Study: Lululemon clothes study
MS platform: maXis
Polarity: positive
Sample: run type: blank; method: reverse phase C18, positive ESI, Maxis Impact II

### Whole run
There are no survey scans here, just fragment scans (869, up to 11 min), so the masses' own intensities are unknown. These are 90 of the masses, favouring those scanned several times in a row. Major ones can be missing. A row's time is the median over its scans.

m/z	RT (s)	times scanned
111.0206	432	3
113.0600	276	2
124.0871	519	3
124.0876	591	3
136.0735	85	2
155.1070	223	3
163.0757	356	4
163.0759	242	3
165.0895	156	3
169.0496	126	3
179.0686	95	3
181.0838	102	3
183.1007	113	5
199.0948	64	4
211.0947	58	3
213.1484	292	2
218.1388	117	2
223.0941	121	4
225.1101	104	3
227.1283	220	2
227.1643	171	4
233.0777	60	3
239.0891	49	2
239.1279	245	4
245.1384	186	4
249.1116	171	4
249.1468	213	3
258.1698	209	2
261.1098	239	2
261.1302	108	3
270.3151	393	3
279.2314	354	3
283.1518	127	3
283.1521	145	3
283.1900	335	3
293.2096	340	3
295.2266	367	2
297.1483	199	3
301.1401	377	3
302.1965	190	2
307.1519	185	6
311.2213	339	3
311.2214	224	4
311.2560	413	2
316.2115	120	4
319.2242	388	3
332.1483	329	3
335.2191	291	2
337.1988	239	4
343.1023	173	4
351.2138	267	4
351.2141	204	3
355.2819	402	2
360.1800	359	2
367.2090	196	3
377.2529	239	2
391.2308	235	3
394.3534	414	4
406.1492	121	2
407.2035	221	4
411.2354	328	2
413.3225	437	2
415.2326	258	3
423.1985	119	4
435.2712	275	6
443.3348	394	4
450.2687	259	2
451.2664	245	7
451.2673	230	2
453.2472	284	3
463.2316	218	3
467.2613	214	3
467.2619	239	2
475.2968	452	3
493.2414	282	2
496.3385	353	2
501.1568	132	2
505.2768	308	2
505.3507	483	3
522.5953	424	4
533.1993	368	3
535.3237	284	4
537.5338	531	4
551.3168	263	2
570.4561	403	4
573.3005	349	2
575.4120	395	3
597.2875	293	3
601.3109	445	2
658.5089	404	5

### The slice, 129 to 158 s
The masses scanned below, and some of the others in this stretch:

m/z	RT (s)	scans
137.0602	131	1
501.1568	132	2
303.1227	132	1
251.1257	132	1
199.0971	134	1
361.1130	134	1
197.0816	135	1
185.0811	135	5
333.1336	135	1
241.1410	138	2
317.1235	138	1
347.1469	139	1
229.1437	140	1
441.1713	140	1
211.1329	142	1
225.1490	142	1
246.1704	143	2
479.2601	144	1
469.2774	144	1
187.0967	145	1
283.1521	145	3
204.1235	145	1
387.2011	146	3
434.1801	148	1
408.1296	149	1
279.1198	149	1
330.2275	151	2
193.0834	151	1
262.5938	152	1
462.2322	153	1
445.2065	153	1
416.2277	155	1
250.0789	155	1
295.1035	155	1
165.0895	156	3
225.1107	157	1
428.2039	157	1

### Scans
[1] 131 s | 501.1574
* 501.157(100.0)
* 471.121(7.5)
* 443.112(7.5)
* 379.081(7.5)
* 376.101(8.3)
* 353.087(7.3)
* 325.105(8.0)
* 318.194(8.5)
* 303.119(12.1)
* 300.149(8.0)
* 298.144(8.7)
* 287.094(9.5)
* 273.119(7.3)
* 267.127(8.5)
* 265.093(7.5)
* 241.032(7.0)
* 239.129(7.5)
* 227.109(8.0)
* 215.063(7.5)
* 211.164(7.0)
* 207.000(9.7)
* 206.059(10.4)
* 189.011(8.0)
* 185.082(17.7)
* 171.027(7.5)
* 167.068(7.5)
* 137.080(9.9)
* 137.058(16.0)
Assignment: Likely formula C20H30O13 ([M+Na]+, ion C20H30NaO13+). This ion alone may not settle the call.
Peaks: 137.080 C5H13O4+; 167.068 C7H12NaO3+; 171.027 C5H8NaO5+; 185.082 C9H13O4+; 227.109 C15H15O2+; 239.129 C13H19O4+; 265.093 C10H17O8+; 273.119 C9H21O9+; 303.119 C15H20NaO5+ loss of C5H10O8; 353.087 C14H18NaO9+ loss of C6H12O4; 379.081 C12H20NaO12+ loss of C8H10O; 443.112 C17H24NaO12+ loss of C3H6O

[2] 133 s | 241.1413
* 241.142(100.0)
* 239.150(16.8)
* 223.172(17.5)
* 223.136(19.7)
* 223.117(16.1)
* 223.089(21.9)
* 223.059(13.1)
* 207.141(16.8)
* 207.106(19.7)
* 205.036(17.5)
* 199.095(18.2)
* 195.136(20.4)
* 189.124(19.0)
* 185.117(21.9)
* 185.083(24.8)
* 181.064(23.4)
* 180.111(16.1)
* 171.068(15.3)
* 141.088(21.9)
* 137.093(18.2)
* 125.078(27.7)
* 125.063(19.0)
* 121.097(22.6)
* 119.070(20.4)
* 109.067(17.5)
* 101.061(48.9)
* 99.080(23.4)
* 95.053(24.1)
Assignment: Ion formula probably C13H21O4+. The call may need more than this one scan. Much of the strong signal is not assigned to this ion.

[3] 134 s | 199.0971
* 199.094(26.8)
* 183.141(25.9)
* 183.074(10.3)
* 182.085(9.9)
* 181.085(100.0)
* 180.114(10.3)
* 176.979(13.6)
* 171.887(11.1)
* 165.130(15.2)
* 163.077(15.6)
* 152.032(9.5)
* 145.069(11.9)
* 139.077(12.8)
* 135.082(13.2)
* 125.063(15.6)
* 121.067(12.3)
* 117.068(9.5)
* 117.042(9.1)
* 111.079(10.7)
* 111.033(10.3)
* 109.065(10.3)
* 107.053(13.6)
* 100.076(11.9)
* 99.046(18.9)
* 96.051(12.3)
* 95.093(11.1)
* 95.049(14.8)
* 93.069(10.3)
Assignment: Ion formula probably C10H15O4+.
Peaks: 93.069 C7H9+ loss of C3H6O4; 95.049 C6H7O+ loss of C4H8O3; 99.046 C5H7O2+ loss of C5H8O2; 109.065 C7H9O+ loss of C3H6O3; 111.079 C7H11O+ loss of C3H4O3; 117.068 C9H9+; 121.067 C8H9O+ loss of C2H6O3; 135.082 C9H11O+ loss of CH2O2 + H2O; 139.077 C8H11O2+ loss of C2H4O2; 163.077 C10H11O2+ loss of 2 H2O; 181.085 C10H13O3+ loss of H2O

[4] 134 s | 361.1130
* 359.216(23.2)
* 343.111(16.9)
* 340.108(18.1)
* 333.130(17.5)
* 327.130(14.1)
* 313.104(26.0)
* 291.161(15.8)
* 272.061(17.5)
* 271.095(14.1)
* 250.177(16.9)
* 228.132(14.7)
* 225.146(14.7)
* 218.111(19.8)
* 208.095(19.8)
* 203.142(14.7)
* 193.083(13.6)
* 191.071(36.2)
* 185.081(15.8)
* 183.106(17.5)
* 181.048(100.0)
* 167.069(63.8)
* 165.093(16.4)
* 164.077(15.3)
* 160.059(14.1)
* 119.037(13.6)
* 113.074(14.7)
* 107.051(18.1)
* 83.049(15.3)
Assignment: Ion formula probably C15H21O10+. A better scan would help confirm this. Much of the strong signal is not assigned to this ion.

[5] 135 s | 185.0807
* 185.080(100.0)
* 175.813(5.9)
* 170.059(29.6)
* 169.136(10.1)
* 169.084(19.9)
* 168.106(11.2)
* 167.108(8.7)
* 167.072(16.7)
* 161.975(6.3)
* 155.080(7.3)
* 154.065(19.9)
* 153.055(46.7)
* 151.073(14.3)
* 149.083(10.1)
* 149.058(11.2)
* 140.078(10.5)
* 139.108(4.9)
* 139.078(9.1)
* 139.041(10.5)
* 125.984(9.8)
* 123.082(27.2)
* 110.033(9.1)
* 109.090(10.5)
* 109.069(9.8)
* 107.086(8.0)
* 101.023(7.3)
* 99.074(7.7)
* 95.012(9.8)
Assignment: Likely formula C9H12O4 ([M+H]+, ion C9H13O4+).

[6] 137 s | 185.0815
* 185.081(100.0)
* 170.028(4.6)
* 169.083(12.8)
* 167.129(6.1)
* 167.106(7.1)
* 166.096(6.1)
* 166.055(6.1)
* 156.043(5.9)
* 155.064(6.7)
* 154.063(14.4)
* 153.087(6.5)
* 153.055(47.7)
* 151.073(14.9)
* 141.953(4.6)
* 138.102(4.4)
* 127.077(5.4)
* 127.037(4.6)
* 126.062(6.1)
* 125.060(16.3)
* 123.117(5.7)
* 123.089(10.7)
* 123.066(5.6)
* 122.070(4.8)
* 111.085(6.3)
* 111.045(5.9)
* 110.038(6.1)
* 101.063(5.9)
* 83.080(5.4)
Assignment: Likely formula C9H12O4 ([M+H]+, ion C9H13O4+).

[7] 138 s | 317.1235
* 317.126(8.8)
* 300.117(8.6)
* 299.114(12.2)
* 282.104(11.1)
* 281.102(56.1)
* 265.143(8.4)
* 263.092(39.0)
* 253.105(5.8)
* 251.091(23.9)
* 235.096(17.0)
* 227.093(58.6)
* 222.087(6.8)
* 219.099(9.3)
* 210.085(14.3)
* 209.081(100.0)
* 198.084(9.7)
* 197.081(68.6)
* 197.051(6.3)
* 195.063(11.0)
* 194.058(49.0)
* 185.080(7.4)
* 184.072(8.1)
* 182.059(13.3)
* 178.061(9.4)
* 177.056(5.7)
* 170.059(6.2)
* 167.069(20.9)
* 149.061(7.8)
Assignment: Composition C14H21O8+; not identified further.
Peaks: 149.061 C9H9O2+ loss of C5H12O6; 167.069 C9H11O3+ loss of C5H10O5; 185.080 C9H13O4+ loss of C5H8O4; 197.081 C10H13O4+ loss of C4H8O4; 209.081 C11H13O4+ loss of C3H8O4; 219.099 C13H15O3+; 227.093 C11H15O5+ loss of C3H6O3; 235.096 C13H15O4+; 251.091 C13H15O5+; 253.105 C13H17O5+ loss of CH2O2 + H2O; 263.092 C14H15O5+ loss of 3 H2O; 281.102 C14H17O6+ loss of 2 H2O; 299.114 C14H19O7+ loss of H2O; 317.126 precursor

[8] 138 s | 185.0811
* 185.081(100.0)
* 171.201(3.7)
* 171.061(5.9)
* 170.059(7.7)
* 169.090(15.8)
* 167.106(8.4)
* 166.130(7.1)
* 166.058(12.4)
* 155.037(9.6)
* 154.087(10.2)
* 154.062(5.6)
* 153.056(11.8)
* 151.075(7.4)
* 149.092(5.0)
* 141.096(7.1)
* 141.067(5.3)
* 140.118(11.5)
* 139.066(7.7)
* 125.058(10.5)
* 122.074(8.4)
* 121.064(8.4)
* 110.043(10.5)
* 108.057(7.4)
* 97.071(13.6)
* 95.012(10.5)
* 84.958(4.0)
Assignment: Ion formula probably C9H13O4+. A better scan would help confirm this.

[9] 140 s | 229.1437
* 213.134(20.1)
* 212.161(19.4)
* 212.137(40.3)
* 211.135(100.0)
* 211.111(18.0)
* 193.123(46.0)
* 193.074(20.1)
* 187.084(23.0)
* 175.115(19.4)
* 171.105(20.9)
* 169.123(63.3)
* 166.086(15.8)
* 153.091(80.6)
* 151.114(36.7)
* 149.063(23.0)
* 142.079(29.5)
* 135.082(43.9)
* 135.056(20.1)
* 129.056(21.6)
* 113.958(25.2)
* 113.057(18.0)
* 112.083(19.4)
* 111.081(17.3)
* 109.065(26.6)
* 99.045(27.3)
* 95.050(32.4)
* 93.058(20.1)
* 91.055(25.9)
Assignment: Ion formula probably C12H21O4+.
Peaks: 91.055 C7H7+; 95.050 C6H7O+ loss of C6H14O3; 99.045 C5H7O2+ loss of C7H14O2; 109.065 C7H9O+ loss of C5H12O3; 111.081 C7H11O+ loss of C5H10O3; 129.056 C6H9O3+ loss of C6H12O; 135.082 C9H11O+; 153.091 C9H13O2+ loss of C3H8O2; 169.123 C10H17O2+ loss of C2H4O2; 193.123 C12H17O2+ loss of 2 H2O; 211.135 C12H19O3+ loss of H2O

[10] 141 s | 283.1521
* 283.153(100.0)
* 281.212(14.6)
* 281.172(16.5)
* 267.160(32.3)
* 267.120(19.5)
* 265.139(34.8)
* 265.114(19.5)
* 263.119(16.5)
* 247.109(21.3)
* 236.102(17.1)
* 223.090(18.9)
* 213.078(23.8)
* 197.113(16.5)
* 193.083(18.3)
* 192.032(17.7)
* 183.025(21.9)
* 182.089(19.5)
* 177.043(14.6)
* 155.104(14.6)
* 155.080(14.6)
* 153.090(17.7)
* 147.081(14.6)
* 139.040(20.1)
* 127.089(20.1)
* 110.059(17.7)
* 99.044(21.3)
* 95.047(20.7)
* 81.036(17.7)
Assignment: Ion formula probably C15H23O5+. A better scan would help confirm this.

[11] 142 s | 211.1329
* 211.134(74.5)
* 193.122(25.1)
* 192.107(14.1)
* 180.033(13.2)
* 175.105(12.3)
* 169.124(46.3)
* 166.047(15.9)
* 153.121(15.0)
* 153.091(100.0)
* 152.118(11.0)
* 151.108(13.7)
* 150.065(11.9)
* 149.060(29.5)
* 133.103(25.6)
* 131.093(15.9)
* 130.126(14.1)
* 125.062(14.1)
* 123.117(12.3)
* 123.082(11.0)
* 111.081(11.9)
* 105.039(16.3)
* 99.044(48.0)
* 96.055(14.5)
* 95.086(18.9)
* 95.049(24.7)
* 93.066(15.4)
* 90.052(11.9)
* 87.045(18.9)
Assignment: Composition C12H19O3+; not identified further.
Peaks: 87.045 C4H7O2+ loss of C8H12O; 95.049 C6H7O+ loss of C6H12O2; 95.086 C7H11+ loss of C5H8O3; 99.044 C5H7O2+ loss of C7H12O; 111.081 C7H11O+ loss of C5H8O2; 123.082 C8H11O+ loss of C4H8O2; 123.117 C9H15+ loss of C3H4O3; 133.103 C10H13+ loss of C2H6O3; 149.060 C9H9O2+; 153.091 C9H13O2+ loss of C3H6O; 169.124 C10H17O2+ loss of C2H2O; 193.122 C12H17O2+ loss of H2O; 211.134 precursor

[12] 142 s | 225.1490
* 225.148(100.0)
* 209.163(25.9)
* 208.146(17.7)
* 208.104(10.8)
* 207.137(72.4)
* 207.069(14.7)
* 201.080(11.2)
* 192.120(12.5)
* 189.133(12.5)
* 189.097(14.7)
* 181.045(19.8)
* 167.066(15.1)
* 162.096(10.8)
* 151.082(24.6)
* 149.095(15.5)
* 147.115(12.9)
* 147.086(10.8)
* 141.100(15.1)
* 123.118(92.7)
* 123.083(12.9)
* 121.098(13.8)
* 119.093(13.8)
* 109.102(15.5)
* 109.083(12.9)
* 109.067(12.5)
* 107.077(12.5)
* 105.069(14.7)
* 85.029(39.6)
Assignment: Composition C13H21O3+; not identified further.

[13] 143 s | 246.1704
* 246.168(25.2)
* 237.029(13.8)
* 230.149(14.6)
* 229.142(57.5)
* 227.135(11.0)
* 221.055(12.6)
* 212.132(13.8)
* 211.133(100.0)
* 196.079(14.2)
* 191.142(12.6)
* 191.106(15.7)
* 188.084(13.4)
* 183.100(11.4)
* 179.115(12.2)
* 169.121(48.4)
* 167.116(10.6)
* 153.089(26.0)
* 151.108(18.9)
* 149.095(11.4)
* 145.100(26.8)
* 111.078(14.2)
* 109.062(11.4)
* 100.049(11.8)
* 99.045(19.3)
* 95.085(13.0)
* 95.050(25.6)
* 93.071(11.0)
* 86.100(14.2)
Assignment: Composition C12H24NO4+; not identified further.
Peaks: 93.071 C7H9+; 95.050 C6H7O+; 95.085 C7H11+ loss of C5H13NO4; 99.045 C5H7O2+ loss of C7H17NO2; 145.100 C11H13+; 149.095 C10H13O+; 153.089 C9H13O2+; 169.121 C10H17O2+ loss of C2H7NO2; 183.100 C10H15O3+; 211.133 C12H19O3+ loss of H2O + NH3; 229.142 C12H21O4+ loss of NH3; 246.168 precursor

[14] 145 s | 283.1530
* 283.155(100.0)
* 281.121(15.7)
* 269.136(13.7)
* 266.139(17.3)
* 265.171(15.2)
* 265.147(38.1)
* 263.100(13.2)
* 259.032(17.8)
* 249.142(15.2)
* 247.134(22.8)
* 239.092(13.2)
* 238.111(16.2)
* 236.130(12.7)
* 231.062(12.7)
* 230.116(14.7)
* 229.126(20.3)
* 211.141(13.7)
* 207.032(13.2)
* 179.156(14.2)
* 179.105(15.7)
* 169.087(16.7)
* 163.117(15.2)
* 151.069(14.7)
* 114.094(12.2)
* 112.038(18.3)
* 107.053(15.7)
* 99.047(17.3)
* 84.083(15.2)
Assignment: Ion formula probably C15H23O5+. Much of the strong signal is not assigned to this ion.

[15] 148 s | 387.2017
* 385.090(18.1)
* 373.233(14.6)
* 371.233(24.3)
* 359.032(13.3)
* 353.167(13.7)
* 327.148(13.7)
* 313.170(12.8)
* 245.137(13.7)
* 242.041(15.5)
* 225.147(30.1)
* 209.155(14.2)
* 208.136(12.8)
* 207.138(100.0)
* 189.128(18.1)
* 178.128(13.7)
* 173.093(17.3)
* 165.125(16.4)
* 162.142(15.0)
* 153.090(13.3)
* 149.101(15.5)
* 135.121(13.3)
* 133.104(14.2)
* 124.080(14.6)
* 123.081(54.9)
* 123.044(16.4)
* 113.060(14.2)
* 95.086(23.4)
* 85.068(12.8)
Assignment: Likely formula C19H30O8 ([M+H]+, ion C19H31O8+). Likely class: Fatty Acyls.
Ranked candidates for C19H30O8 [M+H]+: Macarangioside D, CC(C=CC1C(CO)=CC(=O)CC1(C)C)OC1OC(CO)C(O)C(O)C1O: 4%; CC(=O)C=CC12OC1(C)CC(OC1OC(CO)C(O)C(O)C1O)CC2(C)C: 3%; CC1=CC(=O)CC(C)(C)C1=CC(O)C(C)OC1OC(CO)C(O)C(O)C1O: 3%; other: 90%
Peaks: 95.086 C7H11+; 113.060 C6H9O2+; 123.044 C7H7O2+; 123.081 C8H11O+; 153.090 C9H13O2+; 189.128 C13H17O+ loss of C6H14O7; 207.138 C13H19O2+ loss of C6H12O6; 209.155 C13H21O2+ loss of C6H10O6; 225.147 C13H21O3+ loss of C6H10O5; 245.137 C12H21O5+ loss of C7H10O3

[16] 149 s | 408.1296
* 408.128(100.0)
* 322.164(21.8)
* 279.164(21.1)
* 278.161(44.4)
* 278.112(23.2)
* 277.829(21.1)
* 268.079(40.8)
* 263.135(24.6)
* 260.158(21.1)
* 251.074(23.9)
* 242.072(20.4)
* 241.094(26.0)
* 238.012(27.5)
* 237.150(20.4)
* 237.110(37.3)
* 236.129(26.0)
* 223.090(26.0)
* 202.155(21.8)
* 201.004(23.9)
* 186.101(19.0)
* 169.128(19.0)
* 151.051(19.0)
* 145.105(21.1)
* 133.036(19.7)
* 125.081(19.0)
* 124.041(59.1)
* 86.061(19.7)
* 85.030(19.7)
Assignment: By mass alone: 86.061 C4H8NO+, 85.030 C4H5O2+.

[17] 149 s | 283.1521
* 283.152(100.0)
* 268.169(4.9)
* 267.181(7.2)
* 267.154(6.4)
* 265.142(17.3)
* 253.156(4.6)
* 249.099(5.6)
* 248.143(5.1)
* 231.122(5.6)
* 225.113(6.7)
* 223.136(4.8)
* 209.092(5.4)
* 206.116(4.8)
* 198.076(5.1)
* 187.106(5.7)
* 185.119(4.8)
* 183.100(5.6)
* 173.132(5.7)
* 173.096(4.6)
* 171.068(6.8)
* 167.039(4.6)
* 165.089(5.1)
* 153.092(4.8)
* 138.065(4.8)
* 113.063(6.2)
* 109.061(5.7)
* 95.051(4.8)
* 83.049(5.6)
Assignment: Ion formula probably C15H23O5+. A better scan would help confirm this.

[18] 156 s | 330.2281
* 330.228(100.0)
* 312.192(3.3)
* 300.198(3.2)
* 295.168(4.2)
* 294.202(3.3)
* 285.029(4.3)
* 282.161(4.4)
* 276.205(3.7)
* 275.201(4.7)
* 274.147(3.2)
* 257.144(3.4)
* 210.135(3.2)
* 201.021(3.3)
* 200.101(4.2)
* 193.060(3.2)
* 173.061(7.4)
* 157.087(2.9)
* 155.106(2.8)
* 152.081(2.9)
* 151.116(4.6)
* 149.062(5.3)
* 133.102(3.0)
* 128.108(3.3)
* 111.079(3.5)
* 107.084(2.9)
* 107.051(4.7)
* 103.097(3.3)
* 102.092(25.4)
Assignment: Composition C17H32NO5+; not identified further. A better scan would help confirm this.

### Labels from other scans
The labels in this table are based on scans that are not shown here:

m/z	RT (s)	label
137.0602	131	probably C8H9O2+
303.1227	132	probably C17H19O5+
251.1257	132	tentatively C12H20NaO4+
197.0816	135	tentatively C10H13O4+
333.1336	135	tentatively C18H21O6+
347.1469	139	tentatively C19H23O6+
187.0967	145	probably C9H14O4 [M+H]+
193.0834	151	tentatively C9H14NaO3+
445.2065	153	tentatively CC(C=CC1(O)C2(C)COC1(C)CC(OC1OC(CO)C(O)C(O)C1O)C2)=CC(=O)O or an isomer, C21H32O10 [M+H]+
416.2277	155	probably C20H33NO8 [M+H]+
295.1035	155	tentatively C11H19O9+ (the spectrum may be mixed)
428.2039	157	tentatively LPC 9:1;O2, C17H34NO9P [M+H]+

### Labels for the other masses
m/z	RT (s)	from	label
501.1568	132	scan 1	probably C20H30O13 [M+Na]+
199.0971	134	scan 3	tentatively C10H15O4+
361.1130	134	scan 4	tentatively C15H21O10+ (the spectrum may be mixed)
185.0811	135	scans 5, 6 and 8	probably C9H12O4 [M+H]+
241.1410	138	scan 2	tentatively C13H21O4+ (the spectrum may be mixed)
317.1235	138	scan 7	C14H21O8+
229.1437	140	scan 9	tentatively C12H21O4+
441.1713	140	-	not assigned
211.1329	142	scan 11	C12H19O3+
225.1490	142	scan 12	probably C13H21O3+
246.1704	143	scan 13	C12H24NO4+
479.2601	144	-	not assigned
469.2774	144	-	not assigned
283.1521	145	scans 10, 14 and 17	tentatively C15H23O5+
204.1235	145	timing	probably [M+NH4]+ of the molecule that gives 187.0967 (C9H14O4)
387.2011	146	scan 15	probably C19H30O8 [M+H]+
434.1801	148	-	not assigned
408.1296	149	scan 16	not assigned
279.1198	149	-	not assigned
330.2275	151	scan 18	probably C17H32NO5+
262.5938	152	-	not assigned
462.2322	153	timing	probably [M+NH4]+ of the molecule that gives 445.2065 (C21H32O10)
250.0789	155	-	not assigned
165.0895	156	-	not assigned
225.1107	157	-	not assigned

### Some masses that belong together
- At 145 s, 2 masses probably come from one molecule, C9H14O4: 187.0967 [M+H]+ and 204.1235 [M+NH4]+.
- At 153 s, 2 masses probably come from one molecule, tentatively CC(C=CC1(O)C2(C)COC1(C)CC(OC1OC(CO)C(O)C(O)C1O)C2)=CC(=O)O or an isomer (C21H32O10): 445.2065 [M+H]+ and 462.2322 [M+NH4]+.